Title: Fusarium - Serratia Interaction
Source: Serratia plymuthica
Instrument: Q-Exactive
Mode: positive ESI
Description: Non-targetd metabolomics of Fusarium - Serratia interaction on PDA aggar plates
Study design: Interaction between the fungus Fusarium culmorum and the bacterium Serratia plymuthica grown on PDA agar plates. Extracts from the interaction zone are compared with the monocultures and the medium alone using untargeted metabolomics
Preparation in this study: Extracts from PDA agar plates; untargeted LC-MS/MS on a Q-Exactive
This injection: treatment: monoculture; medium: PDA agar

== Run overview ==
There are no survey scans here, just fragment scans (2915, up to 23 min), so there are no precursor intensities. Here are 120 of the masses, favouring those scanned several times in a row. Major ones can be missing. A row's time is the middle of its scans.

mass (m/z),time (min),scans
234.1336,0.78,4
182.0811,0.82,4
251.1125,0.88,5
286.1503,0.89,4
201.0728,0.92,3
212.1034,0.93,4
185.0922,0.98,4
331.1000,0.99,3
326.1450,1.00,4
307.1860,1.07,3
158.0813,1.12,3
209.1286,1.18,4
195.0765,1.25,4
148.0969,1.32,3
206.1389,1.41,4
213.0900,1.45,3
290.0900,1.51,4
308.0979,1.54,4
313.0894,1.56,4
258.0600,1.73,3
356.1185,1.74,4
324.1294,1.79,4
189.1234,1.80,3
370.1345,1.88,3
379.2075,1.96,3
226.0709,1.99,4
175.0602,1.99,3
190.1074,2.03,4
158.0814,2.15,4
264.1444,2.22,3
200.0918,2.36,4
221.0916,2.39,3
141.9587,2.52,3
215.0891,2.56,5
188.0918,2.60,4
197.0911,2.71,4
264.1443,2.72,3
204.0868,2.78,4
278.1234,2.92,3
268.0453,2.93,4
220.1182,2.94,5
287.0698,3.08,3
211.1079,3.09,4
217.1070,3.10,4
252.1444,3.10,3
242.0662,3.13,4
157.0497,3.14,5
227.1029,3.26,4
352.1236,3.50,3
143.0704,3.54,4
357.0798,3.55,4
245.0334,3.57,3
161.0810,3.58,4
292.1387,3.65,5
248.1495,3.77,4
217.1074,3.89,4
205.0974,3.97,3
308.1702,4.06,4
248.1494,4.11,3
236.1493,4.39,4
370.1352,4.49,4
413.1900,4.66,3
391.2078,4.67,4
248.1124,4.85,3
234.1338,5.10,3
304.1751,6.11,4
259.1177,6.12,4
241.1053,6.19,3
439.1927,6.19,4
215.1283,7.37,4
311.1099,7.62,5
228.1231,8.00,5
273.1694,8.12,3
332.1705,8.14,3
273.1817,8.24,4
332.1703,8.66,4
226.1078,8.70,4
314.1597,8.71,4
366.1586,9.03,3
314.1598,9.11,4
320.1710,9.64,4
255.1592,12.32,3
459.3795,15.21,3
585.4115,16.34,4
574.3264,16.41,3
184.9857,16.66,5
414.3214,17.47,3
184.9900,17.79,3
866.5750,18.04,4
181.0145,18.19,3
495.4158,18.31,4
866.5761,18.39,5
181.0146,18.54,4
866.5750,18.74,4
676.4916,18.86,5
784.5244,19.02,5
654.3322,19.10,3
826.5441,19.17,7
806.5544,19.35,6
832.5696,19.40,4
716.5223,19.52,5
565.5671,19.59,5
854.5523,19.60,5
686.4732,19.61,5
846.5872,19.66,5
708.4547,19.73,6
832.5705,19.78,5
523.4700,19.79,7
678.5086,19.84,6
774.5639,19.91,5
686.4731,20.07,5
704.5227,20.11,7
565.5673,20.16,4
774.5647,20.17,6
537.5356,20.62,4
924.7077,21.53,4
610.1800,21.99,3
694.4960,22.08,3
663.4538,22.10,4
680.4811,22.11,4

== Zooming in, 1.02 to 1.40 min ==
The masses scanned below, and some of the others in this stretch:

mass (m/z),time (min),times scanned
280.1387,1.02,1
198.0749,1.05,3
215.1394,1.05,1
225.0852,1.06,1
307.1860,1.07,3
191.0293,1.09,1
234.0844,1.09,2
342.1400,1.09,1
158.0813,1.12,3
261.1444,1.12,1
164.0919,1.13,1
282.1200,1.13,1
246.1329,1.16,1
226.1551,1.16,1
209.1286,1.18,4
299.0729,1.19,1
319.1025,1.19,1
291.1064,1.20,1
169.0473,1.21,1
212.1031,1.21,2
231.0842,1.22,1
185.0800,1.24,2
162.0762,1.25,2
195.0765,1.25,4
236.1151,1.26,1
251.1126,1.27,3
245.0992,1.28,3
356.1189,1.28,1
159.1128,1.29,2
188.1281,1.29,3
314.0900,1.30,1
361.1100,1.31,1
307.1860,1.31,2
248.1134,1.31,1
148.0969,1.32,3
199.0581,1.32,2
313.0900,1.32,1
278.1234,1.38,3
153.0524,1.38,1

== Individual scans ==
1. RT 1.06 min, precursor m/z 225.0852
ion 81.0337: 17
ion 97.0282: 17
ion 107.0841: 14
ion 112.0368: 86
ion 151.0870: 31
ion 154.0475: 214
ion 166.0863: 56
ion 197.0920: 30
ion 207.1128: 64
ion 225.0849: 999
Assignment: C8H14N2NaO4+; most likely C8H14N2O4 as [M+Na]+. No structure assigned.
Candidates for C8H14N2O4 [M+Na]+, with the chance of each:
- Hydroxyprolyl-Alanine, CC(NC(=O)C1CC(O)CN1)C(=O)O (0.12)
- 2-[[(2S)-2-acetamidopropanoyl]amino]propanoic acid, CC(=O)NC(C)C(=O)NC(C)C(=O)O (0.12)
- something else (0.76)
Peak formulas, by exact mass:
- m/z 225.0849 C8H14N2NaO4+ (precursor)
- m/z 154.0475 C5H9NNaO3+ loss of C3H5NO
- m/z 151.0870 C8H11N2O+
- m/z 112.0368 C3H7NNaO2+ loss of C5H7NO2
- m/z 97.0282 C5H5O2+ loss of C3H9N2NaO2
- m/z 81.0337 C5H5O+ loss of C3H9N2NaO3

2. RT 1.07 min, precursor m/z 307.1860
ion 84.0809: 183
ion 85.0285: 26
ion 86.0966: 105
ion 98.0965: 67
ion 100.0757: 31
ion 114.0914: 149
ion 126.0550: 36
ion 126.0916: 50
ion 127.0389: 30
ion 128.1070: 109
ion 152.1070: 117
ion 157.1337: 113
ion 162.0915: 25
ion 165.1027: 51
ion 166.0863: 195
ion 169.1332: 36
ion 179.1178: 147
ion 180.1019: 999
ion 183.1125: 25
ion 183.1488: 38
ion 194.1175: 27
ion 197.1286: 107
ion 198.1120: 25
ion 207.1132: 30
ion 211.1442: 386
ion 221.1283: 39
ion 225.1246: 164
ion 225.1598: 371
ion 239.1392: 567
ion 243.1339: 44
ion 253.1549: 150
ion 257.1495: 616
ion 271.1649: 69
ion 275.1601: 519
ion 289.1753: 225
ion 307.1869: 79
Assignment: C13H27N2O6+; most likely C13H26N2O6 as [M+H]+. No structure assigned. A better scan would help confirm this.
Candidates for C13H26N2O6 [M+H]+, with the chance of each:
- CC(=O)NCCCCCNCC(=O)C(O)C(O)C(O)CO (in silico) (0.13)
- something else (0.87)
Peak formulas, by exact mass:
- m/z 307.1869 C13H27N2O6+ (precursor)
- m/z 289.1753 C13H25N2O5+ loss of H2O
- m/z 275.1601 C12H23N2O5+ loss of CH4O
- m/z 271.1649 C13H23N2O4+ loss of 2 H2O
- m/z 257.1495 C12H21N2O4+
- m/z 253.1549 C13H21N2O3+ loss of 3 H2O
- m/z 243.1339 C11H19N2O4+
- m/z 239.1392 C12H19N2O3+
- m/z 225.1598 C12H21N2O2+
- m/z 225.1246 C11H17N2O3+
- m/z 211.1442 C11H19N2O2+
- m/z 197.1286 C10H17N2O2+
- m/z 180.1019 C10H14NO2+
- m/z 179.1178 C10H15N2O+
- m/z 166.0863 C9H12NO2+
- m/z 165.1027 C9H13N2O+
- m/z 157.1337 C8H17N2O+ loss of C5H10O5
- m/z 152.1070 C9H14NO+
- m/z 128.1070 C7H14NO+ loss of C6H13NO5
- m/z 126.0916 C7H12NO+ loss of C6H15NO5
- m/z 114.0914 C6H12NO+ loss of C7H15NO5
- m/z 98.0965 C6H12N+
- m/z 86.0966 C5H12N+
- m/z 84.0809 C5H10N+

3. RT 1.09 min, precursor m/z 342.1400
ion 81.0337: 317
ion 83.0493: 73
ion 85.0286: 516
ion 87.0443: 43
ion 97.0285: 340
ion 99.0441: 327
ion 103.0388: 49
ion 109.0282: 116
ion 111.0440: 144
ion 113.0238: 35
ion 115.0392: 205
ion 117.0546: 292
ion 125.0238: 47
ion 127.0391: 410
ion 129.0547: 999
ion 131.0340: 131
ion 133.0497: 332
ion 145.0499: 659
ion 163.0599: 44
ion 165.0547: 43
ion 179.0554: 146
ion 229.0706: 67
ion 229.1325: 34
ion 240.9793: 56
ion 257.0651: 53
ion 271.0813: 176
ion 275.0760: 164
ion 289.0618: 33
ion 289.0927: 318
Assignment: C12H24NO10+; most likely C12H20O10 as [M+NH4]+. No structure assigned.
Peak formulas, by exact mass:
- m/z 289.0927 C12H17O8+ loss of 2 H2O + NH3
- m/z 275.0760 C11H15O8+
- m/z 271.0813 C12H15O7+
- m/z 257.0651 C11H13O7+
- m/z 229.0706 C10H13O6+
- m/z 179.0554 C6H11O6+ loss of C6H13NO4
- m/z 165.0547 C9H9O3+
- m/z 163.0599 C6H11O5+ loss of C6H13NO5
- m/z 145.0499 C6H9O4+ loss of C6H15NO6
- m/z 133.0497 C5H9O4+
- m/z 131.0340 C5H7O4+
- m/z 129.0547 C6H9O3+
- m/z 127.0391 C6H7O3+
- m/z 125.0238 C6H5O3+
- m/z 117.0546 C5H9O3+
- m/z 115.0392 C5H7O3+
- m/z 111.0440 C6H7O2+
- m/z 109.0282 C6H5O2+
- m/z 103.0388 C4H7O3+
- m/z 99.0441 C5H7O2+
- m/z 97.0285 C5H5O2+
- m/z 87.0443 C4H7O2+
- m/z 85.0286 C4H5O2+
- m/z 83.0493 C5H7O+
- m/z 81.0337 C5H5O+

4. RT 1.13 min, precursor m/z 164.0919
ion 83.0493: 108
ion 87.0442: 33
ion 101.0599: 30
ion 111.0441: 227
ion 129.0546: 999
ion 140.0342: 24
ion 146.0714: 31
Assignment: The ion is C6H14NO4+.
Peak formulas, by exact mass:
- m/z 129.0546 C6H9O3+ loss of H2O + NH3
- m/z 111.0441 C6H7O2+ loss of 2 H2O + NH3
- m/z 83.0493 C5H7O+

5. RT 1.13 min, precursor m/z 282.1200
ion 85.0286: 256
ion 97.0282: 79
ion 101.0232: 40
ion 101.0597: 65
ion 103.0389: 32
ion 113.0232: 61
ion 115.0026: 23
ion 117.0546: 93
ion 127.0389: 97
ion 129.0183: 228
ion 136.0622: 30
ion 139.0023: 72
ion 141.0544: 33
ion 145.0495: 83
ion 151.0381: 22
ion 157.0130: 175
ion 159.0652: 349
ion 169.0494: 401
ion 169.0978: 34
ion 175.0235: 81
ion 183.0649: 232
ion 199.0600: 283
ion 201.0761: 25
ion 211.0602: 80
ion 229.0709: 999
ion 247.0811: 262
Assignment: Low-mass fragments fit 117.0546 C5H9O3+, 85.0286 C4H5O2+. No confident formula. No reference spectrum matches.

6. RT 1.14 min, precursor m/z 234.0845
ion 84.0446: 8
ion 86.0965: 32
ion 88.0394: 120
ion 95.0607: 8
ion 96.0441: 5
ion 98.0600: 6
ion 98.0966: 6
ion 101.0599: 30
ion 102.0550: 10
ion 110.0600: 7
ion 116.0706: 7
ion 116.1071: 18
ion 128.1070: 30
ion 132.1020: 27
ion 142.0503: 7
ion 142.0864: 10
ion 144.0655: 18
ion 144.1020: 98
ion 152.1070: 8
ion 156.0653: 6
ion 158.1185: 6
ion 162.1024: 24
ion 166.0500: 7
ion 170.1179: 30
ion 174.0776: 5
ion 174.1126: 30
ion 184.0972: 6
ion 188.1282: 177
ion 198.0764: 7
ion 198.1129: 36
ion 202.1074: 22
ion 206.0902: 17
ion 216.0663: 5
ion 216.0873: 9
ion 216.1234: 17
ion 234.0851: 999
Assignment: The ion is C9H13N3NaO3+. Another ion of the same compound would help confirm this.

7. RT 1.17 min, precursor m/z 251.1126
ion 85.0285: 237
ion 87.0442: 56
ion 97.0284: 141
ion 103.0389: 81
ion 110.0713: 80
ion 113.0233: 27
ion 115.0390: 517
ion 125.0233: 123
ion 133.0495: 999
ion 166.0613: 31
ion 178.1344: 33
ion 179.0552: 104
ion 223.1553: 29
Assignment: C10H19O7+; most likely C10H18O7 as [M+H]+. No structure assigned.
Peak formulas, by exact mass:
- m/z 179.0552 C6H11O6+ loss of C4H8O
- m/z 133.0495 C5H9O4+ loss of C5H10O3
- m/z 125.0233 C6H5O3+
- m/z 115.0390 C5H7O3+ loss of C5H12O4
- m/z 103.0389 C4H7O3+ loss of C6H12O4
- m/z 97.0284 C5H5O2+
- m/z 87.0442 C4H7O2+ loss of C6H12O5
- m/z 85.0285 C4H5O2+ loss of C6H14O5

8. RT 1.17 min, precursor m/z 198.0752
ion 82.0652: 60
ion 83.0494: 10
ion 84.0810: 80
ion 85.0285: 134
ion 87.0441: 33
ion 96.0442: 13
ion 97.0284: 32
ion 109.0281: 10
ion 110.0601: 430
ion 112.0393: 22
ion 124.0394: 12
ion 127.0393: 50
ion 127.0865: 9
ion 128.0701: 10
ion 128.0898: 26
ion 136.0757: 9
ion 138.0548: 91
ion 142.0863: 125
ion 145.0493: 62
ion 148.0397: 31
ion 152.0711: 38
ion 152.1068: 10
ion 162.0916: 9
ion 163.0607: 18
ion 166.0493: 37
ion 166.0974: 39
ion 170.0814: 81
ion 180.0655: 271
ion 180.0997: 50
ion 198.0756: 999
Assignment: Ion C9H12NO4+; neutral C9H11NO4, RDBE 5; structure open.
Peak formulas, by exact mass:
- m/z 198.0756 C9H12NO4+ (precursor)
- m/z 180.0655 C9H10NO3+ loss of H2O
- m/z 170.0814 C8H12NO3+ loss of CO
- m/z 166.0493 C8H8NO3+ loss of CH4O
- m/z 152.0711 C8H10NO2+ loss of CH2O2
- m/z 148.0397 C8H6NO2+
- m/z 145.0493 C6H9O4+ loss of C3H3N
- m/z 142.0863 C7H12NO2+ loss of C2O2
- m/z 138.0548 C7H8NO2+ loss of C2H4O2
- m/z 127.0393 C6H7O3+ loss of C3H5NO
- m/z 112.0393 C5H6NO2+ loss of C4H6O2
- m/z 110.0601 C6H8NO+ loss of C3H4O3
- m/z 97.0284 C5H5O2+ loss of C4H7NO2
- m/z 87.0441 C4H7O2+ loss of C5H5NO2
- m/z 85.0285 C4H5O2+ loss of C5H7NO2
- m/z 84.0810 C5H10N+ loss of C4H2O4
- m/z 82.0652 C5H8N+ loss of C4H4O4

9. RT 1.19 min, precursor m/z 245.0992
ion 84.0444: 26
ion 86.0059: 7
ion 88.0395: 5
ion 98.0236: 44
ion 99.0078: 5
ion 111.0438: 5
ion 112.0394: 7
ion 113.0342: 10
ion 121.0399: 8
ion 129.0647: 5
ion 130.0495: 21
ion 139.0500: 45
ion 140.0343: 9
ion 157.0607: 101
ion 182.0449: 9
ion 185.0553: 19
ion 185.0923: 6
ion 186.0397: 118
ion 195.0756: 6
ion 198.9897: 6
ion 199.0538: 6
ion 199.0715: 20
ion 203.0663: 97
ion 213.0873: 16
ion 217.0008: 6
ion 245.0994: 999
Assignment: Low-mass fragments fit 139.0500 C6H7N2O2+, 113.0342 C4H5N2O2+, 112.0394 C5H6NO2+, 98.0236 C4H4NO2+, 84.0444 C4H6NO+. No confident formula. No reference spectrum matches.

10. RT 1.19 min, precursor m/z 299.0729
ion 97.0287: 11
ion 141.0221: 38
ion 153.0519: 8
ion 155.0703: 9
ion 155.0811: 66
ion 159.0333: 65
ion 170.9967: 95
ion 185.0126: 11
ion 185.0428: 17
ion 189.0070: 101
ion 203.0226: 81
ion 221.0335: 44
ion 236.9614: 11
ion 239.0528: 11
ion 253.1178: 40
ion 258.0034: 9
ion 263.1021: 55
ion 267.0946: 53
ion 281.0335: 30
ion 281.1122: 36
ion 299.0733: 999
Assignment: Mass differences fit C2H4O2 to 239.0528. Low-mass fragments fit 97.0287 C5H5O2+. No confident formula. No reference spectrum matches.

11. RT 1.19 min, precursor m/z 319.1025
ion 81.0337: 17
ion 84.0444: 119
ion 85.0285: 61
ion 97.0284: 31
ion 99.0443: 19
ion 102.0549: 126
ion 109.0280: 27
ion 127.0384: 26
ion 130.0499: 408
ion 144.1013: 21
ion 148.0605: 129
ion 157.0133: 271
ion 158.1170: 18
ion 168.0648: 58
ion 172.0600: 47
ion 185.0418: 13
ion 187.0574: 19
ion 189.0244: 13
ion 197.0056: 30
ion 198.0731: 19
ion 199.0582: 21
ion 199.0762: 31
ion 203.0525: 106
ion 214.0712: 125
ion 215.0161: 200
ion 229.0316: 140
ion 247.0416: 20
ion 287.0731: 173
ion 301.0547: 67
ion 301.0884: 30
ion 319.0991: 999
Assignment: Low-mass fragments fit 130.0499 C5H8NO3+, 102.0549 C4H8NO2+, 85.0285 C4H5O2+, 84.0444 C4H6NO+. No confident formula. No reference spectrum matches.

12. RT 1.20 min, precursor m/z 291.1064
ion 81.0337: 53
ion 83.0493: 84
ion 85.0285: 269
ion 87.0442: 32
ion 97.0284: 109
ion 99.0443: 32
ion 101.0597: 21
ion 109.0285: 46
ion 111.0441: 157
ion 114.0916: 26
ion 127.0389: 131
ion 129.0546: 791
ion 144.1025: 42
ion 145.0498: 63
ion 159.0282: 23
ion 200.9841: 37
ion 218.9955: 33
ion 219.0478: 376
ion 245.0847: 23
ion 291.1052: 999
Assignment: Ion formula probably C10H20NaO8+.
Peak formulas, by exact mass:
- m/z 291.1052 C10H20NaO8+ (precursor)
- m/z 219.0478 C6H12NaO7+ loss of C4H8O
- m/z 145.0498 C6H9O4+
- m/z 129.0546 C6H9O3+
- m/z 127.0389 C6H7O3+
- m/z 111.0441 C6H7O2+
- m/z 109.0285 C6H5O2+
- m/z 99.0443 C5H7O2+
- m/z 97.0284 C5H5O2+
- m/z 87.0442 C4H7O2+
- m/z 85.0285 C4H5O2+
- m/z 83.0493 C5H7O+
- m/z 81.0337 C5H5O+

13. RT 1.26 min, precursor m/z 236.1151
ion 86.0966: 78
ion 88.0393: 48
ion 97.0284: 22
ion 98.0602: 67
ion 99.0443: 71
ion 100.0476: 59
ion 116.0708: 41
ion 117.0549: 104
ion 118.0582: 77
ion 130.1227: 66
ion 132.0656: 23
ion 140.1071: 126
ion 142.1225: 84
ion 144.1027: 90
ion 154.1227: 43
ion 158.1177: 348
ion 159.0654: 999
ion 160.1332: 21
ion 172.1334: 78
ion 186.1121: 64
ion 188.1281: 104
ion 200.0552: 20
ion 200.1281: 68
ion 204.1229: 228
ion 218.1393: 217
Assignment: Low-mass fragments fit 172.1334 C9H18NO2+, 158.1177 C8H16NO2+, 144.1027 C7H14NO2+, 140.1071 C8H14NO+, 130.1227 C7H16NO+, 117.0549 C5H9O3+, 99.0443 C5H7O2+, 98.0602 C5H8NO+, 86.0966 C5H12N+. No confident formula. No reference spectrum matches.

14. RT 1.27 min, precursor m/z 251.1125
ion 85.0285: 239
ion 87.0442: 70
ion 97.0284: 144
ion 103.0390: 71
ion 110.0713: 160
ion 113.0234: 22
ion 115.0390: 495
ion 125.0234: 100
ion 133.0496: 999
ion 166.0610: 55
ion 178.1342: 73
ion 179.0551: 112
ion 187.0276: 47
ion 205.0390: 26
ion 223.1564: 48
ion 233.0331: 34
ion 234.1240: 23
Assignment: C10H19O7+; most likely C10H18O7 as [M+H]+. No structure assigned.
Peak formulas, by exact mass:
- m/z 179.0551 C6H11O6+ loss of C4H8O
- m/z 133.0496 C5H9O4+ loss of C5H10O3
- m/z 125.0234 C6H5O3+
- m/z 115.0390 C5H7O3+ loss of C5H12O4
- m/z 103.0390 C4H7O3+ loss of C6H12O4
- m/z 97.0284 C5H5O2+
- m/z 87.0442 C4H7O2+ loss of C6H12O5
- m/z 85.0285 C4H5O2+ loss of C6H14O5

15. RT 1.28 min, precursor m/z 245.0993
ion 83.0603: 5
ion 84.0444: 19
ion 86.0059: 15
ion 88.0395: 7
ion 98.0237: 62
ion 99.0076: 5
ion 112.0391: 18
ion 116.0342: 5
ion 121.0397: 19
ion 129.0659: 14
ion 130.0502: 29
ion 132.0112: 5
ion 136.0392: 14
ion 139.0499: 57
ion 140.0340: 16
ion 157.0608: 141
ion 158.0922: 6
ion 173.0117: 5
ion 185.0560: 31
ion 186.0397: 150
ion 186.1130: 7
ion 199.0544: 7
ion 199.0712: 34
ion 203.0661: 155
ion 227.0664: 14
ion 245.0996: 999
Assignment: Low-mass fragments fit 139.0499 C6H7N2O2+, 129.0659 C5H9N2O2+, 112.0391 C5H6NO2+, 98.0237 C4H4NO2+, 84.0444 C4H6NO+. No confident formula. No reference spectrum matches.

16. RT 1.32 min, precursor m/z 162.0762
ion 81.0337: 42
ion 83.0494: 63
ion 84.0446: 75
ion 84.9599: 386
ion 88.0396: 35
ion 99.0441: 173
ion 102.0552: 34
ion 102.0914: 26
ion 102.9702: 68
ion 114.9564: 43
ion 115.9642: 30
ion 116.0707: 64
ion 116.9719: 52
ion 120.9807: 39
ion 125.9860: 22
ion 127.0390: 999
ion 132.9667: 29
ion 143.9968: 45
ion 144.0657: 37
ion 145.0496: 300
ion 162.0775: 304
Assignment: C6H12NO4+; most likely C6H8O4 as [M+NH4]+. No structure assigned.
Peak formulas, by exact mass:
- m/z 162.0775 C6H12NO4+ (precursor)
- m/z 145.0496 C6H9O4+ loss of NH3
- m/z 127.0390 C6H7O3+ loss of H2O + NH3
- m/z 99.0441 C5H7O2+ loss of CH5NO2
- m/z 83.0494 C5H7O+ loss of CH5NO3
- m/z 81.0337 C5H5O+

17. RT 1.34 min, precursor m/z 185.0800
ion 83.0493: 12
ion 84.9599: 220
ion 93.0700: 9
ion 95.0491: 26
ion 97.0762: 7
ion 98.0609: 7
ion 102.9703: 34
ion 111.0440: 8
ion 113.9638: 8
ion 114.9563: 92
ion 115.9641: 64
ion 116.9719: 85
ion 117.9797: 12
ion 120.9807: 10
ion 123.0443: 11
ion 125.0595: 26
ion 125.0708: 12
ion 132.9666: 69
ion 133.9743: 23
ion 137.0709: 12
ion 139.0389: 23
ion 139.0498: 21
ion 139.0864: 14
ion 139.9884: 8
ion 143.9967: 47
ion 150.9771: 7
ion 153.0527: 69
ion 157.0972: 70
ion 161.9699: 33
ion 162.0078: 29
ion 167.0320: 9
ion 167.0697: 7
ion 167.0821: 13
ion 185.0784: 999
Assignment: Mass differences fit CH4O to 153.0527, C2H6O to 139.0389, C2H4O2 to 125.0595. Low-mass fragments fit 139.0498 C6H7N2O2+, 123.0443 C7H7O2+, 83.0493 C5H7O+. No confident formula. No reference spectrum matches.

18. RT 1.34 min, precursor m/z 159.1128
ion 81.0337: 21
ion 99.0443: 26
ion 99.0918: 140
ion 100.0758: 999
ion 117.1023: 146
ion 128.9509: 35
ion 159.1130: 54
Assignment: [M+H]+ of C7H14N2O2, probably N-(3-acetamidopropyl)acetamide, CC(=O)NCCCNC(C)=O. Likely class: Carboxylic acids and derivatives.
Candidates for C7H14N2O2 [M+H]+, with the chance of each:
- N-(3-acetamidopropyl)acetamide, CC(=O)NCCCNC(C)=O (0.71)
- something else (0.29)
Peak formulas, by exact mass:
- m/z 159.1130 C7H15N2O2+ (precursor)
- m/z 117.1023 C5H13N2O+ loss of C2H2O
- m/z 100.0758 C5H10NO+ from *CCCNC(C)=O
- m/z 99.0918 C5H11N2+ loss of C2H4O2

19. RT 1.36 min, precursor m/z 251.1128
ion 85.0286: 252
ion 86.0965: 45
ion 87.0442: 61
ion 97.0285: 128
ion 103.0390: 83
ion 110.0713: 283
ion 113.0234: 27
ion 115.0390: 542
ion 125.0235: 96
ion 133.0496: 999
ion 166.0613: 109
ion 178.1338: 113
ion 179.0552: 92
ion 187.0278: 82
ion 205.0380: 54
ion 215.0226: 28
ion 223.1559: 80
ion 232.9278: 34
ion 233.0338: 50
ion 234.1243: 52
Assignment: C10H19O7+; most likely C10H18O7 as [M+H]+. No structure assigned.
Peak formulas, by exact mass:
- m/z 179.0552 C6H11O6+ loss of C4H8O
- m/z 133.0496 C5H9O4+ loss of C5H10O3
- m/z 125.0235 C6H5O3+
- m/z 115.0390 C5H7O3+ loss of C5H12O4
- m/z 103.0390 C4H7O3+ loss of C6H12O4
- m/z 97.0285 C5H5O2+
- m/z 87.0442 C4H7O2+ loss of C6H12O5
- m/z 85.0286 C4H5O2+ loss of C6H14O5

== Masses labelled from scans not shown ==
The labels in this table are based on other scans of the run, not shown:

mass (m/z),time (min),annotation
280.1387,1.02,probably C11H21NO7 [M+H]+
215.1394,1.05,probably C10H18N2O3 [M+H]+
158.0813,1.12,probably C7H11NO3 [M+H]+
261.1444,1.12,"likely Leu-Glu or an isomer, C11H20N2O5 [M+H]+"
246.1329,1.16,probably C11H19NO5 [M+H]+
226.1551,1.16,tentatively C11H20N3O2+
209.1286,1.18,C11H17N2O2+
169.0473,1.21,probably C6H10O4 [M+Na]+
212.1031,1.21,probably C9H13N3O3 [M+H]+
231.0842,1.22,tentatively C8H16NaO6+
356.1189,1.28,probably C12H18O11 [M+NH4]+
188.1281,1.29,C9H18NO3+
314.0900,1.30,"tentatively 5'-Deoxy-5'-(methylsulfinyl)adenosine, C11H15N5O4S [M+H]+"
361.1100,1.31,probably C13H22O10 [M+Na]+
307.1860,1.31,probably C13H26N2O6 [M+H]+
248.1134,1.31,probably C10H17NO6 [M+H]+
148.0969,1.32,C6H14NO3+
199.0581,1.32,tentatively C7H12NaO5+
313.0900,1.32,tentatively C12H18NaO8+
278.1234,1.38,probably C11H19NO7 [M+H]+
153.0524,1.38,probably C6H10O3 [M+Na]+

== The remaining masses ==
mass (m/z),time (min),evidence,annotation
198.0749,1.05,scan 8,C9H12NO4+
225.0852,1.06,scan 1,probably C8H14N2O4 [M+Na]+
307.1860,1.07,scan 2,probably C13H26N2O6 [M+H]+
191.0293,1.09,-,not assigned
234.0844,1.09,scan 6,probably C9H13N3NaO3+
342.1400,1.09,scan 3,probably C12H20O10 [M+NH4]+
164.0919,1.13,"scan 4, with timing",probably [M+NH4]+ of the molecule that gives 169.0473 (C6H10O4)
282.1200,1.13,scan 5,not assigned
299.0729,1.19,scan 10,not assigned
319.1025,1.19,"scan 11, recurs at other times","not assigned (perhaps background, or a peak's tail)"
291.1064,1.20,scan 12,tentatively C10H20NaO8+
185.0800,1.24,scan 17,not assigned
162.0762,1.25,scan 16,probably C6H8O4 [M+NH4]+
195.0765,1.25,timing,probably [M+H-NH3]+ of the molecule that gives 212.1031 (C9H13N3O3)
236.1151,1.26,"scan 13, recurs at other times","not assigned (perhaps background, or a peak's tail)"
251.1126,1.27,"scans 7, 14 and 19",probably C10H18O7 [M+H]+
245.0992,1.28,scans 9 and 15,not assigned
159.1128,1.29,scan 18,"likely N-(3-acetamidopropyl)acetamide, C7H14N2O2 [M+H]+"

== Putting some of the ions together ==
- At 1.21 min, 2 masses probably come from one molecule, C6H10O4: 169.0473 [M+Na]+ and 164.0919 [M+NH4]+.
- At 1.21 min, 2 masses probably come from one molecule, C9H13N3O3: 212.1031 [M+H]+ and 195.0765 [M+H-NH3]+.